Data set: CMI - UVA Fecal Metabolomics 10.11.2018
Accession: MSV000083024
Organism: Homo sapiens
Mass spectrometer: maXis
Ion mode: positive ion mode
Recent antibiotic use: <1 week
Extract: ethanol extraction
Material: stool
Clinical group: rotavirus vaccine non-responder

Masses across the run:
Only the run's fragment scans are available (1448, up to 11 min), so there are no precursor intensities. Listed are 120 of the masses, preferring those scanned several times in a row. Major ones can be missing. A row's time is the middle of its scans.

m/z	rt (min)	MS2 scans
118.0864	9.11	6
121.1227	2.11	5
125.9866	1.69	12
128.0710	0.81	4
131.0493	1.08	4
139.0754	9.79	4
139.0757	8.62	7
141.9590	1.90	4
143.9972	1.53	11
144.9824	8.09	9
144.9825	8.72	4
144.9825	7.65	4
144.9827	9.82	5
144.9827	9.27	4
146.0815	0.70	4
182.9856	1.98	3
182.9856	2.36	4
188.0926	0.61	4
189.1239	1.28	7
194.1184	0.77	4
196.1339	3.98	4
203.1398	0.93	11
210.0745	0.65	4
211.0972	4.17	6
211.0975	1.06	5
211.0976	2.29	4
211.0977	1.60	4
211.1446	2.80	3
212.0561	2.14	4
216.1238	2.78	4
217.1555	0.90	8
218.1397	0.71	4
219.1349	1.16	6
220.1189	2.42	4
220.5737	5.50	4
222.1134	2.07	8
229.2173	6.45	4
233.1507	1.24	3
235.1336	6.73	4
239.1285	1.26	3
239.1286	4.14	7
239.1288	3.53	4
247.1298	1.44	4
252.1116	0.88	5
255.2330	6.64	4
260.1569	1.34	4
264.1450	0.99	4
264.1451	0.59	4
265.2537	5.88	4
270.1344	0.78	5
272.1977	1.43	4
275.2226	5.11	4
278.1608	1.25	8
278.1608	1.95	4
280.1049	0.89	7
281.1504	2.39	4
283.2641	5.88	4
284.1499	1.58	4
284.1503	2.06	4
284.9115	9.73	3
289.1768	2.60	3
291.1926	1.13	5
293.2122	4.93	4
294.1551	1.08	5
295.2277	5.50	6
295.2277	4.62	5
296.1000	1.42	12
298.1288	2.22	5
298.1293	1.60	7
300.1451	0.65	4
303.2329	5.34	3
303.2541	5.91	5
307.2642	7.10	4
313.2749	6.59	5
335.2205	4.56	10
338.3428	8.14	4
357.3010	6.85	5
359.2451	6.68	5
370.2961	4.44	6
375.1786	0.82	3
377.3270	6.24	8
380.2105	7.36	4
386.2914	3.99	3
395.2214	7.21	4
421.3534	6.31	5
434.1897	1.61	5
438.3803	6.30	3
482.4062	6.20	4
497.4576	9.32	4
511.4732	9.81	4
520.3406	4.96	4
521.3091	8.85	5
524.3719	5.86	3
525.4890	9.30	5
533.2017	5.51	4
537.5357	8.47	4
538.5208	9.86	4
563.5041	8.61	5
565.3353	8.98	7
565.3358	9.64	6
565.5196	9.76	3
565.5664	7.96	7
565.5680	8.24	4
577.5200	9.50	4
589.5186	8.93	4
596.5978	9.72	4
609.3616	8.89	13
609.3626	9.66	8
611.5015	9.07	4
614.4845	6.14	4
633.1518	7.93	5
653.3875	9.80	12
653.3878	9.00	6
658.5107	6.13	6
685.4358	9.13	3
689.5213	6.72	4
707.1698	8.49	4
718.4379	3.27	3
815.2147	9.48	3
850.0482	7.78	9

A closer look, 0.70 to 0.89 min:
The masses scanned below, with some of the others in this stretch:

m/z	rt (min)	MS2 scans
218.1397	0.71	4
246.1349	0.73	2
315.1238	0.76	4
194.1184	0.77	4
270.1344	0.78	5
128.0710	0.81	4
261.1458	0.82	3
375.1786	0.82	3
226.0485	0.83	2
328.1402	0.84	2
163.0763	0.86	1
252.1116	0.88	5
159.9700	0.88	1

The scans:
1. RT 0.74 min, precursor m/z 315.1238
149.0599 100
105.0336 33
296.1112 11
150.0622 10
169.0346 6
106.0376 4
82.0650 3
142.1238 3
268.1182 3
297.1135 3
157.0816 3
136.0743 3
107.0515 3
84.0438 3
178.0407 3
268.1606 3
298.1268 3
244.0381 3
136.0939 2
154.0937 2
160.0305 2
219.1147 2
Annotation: [M+H]+ of C18H18O5; a weak lead is Diethylene glycol dibenzoate, O=C(OCCOCCOC(=O)c1ccccc1)c1ccccc1 or something close to it. A better scan would help confirm this. Confidence 0.60.
Possible structures for C18H18O5 [M+H]+ (probability):
  Diethylene glycol dibenzoate, O=C(OCCOCCOC(=O)c1ccccc1)c1ccccc1, p=42%
  none of these, p=58%
Assigned peaks:
  149.0599: C9H9O2+
  105.0336: C7H5O+

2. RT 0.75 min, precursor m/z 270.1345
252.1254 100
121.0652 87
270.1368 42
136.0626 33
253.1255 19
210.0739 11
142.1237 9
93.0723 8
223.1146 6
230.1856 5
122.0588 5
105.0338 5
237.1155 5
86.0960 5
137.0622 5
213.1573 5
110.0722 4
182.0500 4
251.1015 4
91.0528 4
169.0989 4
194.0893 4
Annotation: Ion formula C13H20NO5+; adduct and structure open. A better scan would help confirm this.

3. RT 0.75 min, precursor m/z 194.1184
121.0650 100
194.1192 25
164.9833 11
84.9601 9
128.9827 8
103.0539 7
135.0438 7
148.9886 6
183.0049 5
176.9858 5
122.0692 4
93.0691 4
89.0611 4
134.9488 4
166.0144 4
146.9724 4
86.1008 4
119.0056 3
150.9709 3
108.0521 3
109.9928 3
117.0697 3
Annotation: Ion formula C11H16NO2+; adduct and structure open. Confidence 0.99.
Assigned peaks:
  194.1192: precursor
  135.0438: C8H7O2+
  121.0650: C8H9O+
  103.0539: C8H7+

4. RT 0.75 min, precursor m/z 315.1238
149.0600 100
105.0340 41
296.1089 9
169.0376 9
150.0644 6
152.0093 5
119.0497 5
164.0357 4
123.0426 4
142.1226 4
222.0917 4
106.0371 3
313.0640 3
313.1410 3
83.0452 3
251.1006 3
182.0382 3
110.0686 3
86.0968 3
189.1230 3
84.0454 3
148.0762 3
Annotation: [M+H]+ of C18H18O5; a weak lead is Diethylene glycol dibenzoate, O=C(OCCOCCOC(=O)c1ccccc1)c1ccccc1 or something close to it. Confidence 0.64.
Possible structures for C18H18O5 [M+H]+ (probability):
  Diethylene glycol dibenzoate, O=C(OCCOCCOC(=O)c1ccccc1)c1ccccc1, p=45%
  none of these, p=55%
Assigned peaks:
  149.0600: C9H9O2+
  119.0497: C8H7O+
  105.0340: C7H5O+

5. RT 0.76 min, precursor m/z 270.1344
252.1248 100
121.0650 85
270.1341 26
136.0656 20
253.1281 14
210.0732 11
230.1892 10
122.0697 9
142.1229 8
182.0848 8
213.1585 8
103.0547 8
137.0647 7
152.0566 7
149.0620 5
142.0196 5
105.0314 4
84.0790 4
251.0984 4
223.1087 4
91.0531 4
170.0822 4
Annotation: Ion formula C13H20NO5+; adduct and structure open. A better scan would help confirm this.

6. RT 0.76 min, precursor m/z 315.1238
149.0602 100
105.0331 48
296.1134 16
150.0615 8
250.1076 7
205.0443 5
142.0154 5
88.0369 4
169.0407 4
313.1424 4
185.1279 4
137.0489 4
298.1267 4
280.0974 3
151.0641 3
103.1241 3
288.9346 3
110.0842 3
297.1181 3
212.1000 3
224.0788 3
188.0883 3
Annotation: [M+H]+ of C18H18O5; best candidate, uncertain: Diethylene glycol dibenzoate, O=C(OCCOCCOC(=O)c1ccccc1)c1ccccc1. Confidence 0.51.
Possible structures for C18H18O5 [M+H]+ (probability):
  Diethylene glycol dibenzoate, O=C(OCCOCCOC(=O)c1ccccc1)c1ccccc1, p=51%
  none of these, p=49%
Assigned peaks:
  149.0602: C9H9O2+
  105.0331: C7H5O+

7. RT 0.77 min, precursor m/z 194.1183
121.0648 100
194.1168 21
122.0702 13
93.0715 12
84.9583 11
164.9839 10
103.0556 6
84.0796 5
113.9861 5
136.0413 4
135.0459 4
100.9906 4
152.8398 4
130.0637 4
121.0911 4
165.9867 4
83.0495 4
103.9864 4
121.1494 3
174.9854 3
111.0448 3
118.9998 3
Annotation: Ion formula C11H16NO2+; adduct and structure open. Confidence 1.00.
Assigned peaks:
  194.1168: precursor
  121.0648: C8H9O+

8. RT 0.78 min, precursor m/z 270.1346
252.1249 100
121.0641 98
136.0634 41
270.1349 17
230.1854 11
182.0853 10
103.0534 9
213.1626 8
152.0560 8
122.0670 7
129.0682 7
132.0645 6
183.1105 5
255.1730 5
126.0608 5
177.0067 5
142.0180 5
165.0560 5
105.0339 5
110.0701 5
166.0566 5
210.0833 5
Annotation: Tentative composition C13H20NO5+. A better scan would help confirm this.

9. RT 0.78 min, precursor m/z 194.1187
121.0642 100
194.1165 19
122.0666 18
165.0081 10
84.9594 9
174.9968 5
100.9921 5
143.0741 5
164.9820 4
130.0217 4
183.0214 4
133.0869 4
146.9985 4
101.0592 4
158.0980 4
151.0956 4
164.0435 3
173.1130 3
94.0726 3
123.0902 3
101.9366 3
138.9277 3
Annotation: Tentative composition C11H16NO2+. Confidence 0.53.
Assigned peaks:
  194.1165: precursor
  121.0642: C8H9O+

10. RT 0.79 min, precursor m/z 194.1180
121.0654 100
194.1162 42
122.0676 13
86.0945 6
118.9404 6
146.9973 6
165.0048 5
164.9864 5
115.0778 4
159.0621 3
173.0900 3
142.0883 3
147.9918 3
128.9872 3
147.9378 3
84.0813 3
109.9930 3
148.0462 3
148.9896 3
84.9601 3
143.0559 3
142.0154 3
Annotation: Ion formula C11H16NO2+; adduct and structure open. Confidence 0.99.
Assigned peaks:
  194.1162: precursor
  121.0654: C8H9O+

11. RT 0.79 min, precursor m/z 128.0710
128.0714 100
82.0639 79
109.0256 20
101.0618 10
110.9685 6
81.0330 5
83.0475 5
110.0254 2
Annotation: Ion formula C6H10NO2+; adduct and structure open. A better scan would help confirm this.

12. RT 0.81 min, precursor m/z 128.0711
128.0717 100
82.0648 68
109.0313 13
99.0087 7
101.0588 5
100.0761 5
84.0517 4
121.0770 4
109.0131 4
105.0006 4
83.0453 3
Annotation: Ion formula C6H10NO2+; adduct and structure open. A better scan would help confirm this. Confidence 0.91.
Possible structures for C6H9NO2 [M+H]+ (probability):
  4-Methylene-proline, C=C1CNC(C(=O)O)C1, p=6%
  2,3,4,5-tetrahydropyridine-2-carboxylic acid, O=C(O)C1CCCC=N1, p=5%
  3-azabicyclo[3.1.0]hexane-2-carboxylic acid, O=C(O)C1NCC2CC21, p=3%
  none of these, p=86%
Assigned peaks:
  128.0717: precursor
  100.0761: C5H10NO+
  82.0648: C5H8N+

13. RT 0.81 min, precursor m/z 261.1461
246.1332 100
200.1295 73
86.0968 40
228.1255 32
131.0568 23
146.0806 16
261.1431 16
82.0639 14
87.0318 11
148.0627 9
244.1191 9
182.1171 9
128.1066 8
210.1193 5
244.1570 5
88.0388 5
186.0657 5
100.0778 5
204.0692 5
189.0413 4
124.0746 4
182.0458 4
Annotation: Tentative composition C11H21N2O5+. A better scan would help confirm this.

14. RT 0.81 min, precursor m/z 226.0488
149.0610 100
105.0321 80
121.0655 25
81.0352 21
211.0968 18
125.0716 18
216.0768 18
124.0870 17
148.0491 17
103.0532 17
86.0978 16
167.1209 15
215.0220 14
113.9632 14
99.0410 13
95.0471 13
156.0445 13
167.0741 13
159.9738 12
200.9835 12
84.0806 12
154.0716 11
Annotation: Low-mass fragments fit 84.0806 C5H10N+.

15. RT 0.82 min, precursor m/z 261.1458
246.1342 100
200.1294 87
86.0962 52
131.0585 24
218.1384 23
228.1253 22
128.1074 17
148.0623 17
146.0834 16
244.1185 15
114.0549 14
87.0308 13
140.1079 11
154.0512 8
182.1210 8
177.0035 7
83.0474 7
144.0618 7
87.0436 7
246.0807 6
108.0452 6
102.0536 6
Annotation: Ion C11H21N2O5+, likely [M+H]+ of C11H20N2O5; structure open.

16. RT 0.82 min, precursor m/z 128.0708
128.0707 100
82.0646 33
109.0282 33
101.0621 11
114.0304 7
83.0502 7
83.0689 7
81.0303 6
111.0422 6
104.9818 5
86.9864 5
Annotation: Tentative composition C6H10NO2+.

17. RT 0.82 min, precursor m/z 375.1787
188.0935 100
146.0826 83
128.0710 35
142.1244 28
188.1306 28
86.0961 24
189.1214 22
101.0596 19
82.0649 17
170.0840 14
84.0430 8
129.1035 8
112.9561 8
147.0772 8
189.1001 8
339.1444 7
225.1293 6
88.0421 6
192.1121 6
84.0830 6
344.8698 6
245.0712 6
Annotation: Tentative composition C16H27N2O8+. A better scan would help confirm this.

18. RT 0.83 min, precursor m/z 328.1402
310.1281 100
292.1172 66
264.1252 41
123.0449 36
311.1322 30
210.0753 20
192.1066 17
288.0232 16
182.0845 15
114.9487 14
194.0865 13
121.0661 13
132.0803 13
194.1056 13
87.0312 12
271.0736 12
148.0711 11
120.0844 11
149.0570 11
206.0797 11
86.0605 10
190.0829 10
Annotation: Ion formula C15H22NO7+; adduct and structure open. Confidence 0.96.
Assigned peaks:
  310.1281: C15H20NO6+
  292.1172: C15H18NO5+
  132.0803: C9H10N+
  123.0449: C7H7O2+
  86.0605: C4H8NO+

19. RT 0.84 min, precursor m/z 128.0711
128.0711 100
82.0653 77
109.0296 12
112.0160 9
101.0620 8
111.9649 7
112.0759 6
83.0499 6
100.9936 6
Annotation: Tentative composition C6H10NO2+. A better scan would help confirm this. Confidence 0.88.
Assigned peaks:
  128.0711: precursor
  83.0499: C5H7O+
  82.0653: C5H8N+

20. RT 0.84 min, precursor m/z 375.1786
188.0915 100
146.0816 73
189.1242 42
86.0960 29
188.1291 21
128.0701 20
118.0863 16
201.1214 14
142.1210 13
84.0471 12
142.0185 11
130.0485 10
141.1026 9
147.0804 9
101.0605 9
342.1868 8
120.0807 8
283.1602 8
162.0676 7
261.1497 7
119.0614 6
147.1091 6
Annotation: Tentative composition C16H27N2O8+. A better scan would help confirm this. Confidence 0.74.
Assigned peaks:
  189.1242: C8H17N2O3+
  188.1291: C9H18NO3+
  188.0915: C8H14NO4+
  147.0804: C10H11O+
  146.0816: C6H12NO3+
  141.1026: C7H13N2O+
  128.0701: C6H10NO2+
  120.0807: C8H10N+
  119.0614: C7H7N2+
  118.0863: C5H12NO2+
  101.0605: C5H9O2+
  86.0960: C5H12N+

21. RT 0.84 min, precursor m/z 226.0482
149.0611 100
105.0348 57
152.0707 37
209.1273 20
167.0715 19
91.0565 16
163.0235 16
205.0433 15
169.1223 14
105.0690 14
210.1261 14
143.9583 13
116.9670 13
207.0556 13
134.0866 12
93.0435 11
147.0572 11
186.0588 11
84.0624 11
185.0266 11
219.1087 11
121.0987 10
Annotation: Unassigned.

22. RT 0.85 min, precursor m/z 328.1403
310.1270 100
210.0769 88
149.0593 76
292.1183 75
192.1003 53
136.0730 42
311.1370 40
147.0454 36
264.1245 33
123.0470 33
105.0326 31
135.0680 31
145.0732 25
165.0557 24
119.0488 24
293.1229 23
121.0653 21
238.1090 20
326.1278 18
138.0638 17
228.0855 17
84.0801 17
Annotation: Tentative composition C15H22NO7+. Confidence 0.55.
Assigned peaks:
  311.1370: C15H21NO6+•
  292.1183: C15H18NO5+
  264.1245: C14H18NO4+
  210.0769: C10H12NO4+
  165.0557: C9H9O3+
  149.0593: C9H9O2+
  135.0680: C8H9NO+•
  121.0653: C8H9O+
  119.0488: C8H7O+
  84.0801: C5H10N+

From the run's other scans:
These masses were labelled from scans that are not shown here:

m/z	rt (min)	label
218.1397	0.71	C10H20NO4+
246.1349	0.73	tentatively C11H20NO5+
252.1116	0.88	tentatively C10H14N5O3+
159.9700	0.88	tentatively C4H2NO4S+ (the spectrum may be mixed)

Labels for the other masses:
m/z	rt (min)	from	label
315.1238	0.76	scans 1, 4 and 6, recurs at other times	tentatively Diethylene glycol dibenzoate or an isomer, C18H18O5 [M+H]+, usually a lab contaminant (perhaps background, or a peak's tail)
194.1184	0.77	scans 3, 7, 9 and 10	C11H16NO2+
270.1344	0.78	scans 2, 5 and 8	probably C13H20NO5+
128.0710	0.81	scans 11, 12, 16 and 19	probably C6H10NO2+
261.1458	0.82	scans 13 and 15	probably C11H20N2O5 [M+H]+
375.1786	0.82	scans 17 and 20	tentatively C16H27N2O8+
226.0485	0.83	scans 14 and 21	unlabelled
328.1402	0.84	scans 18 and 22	C15H22NO7+
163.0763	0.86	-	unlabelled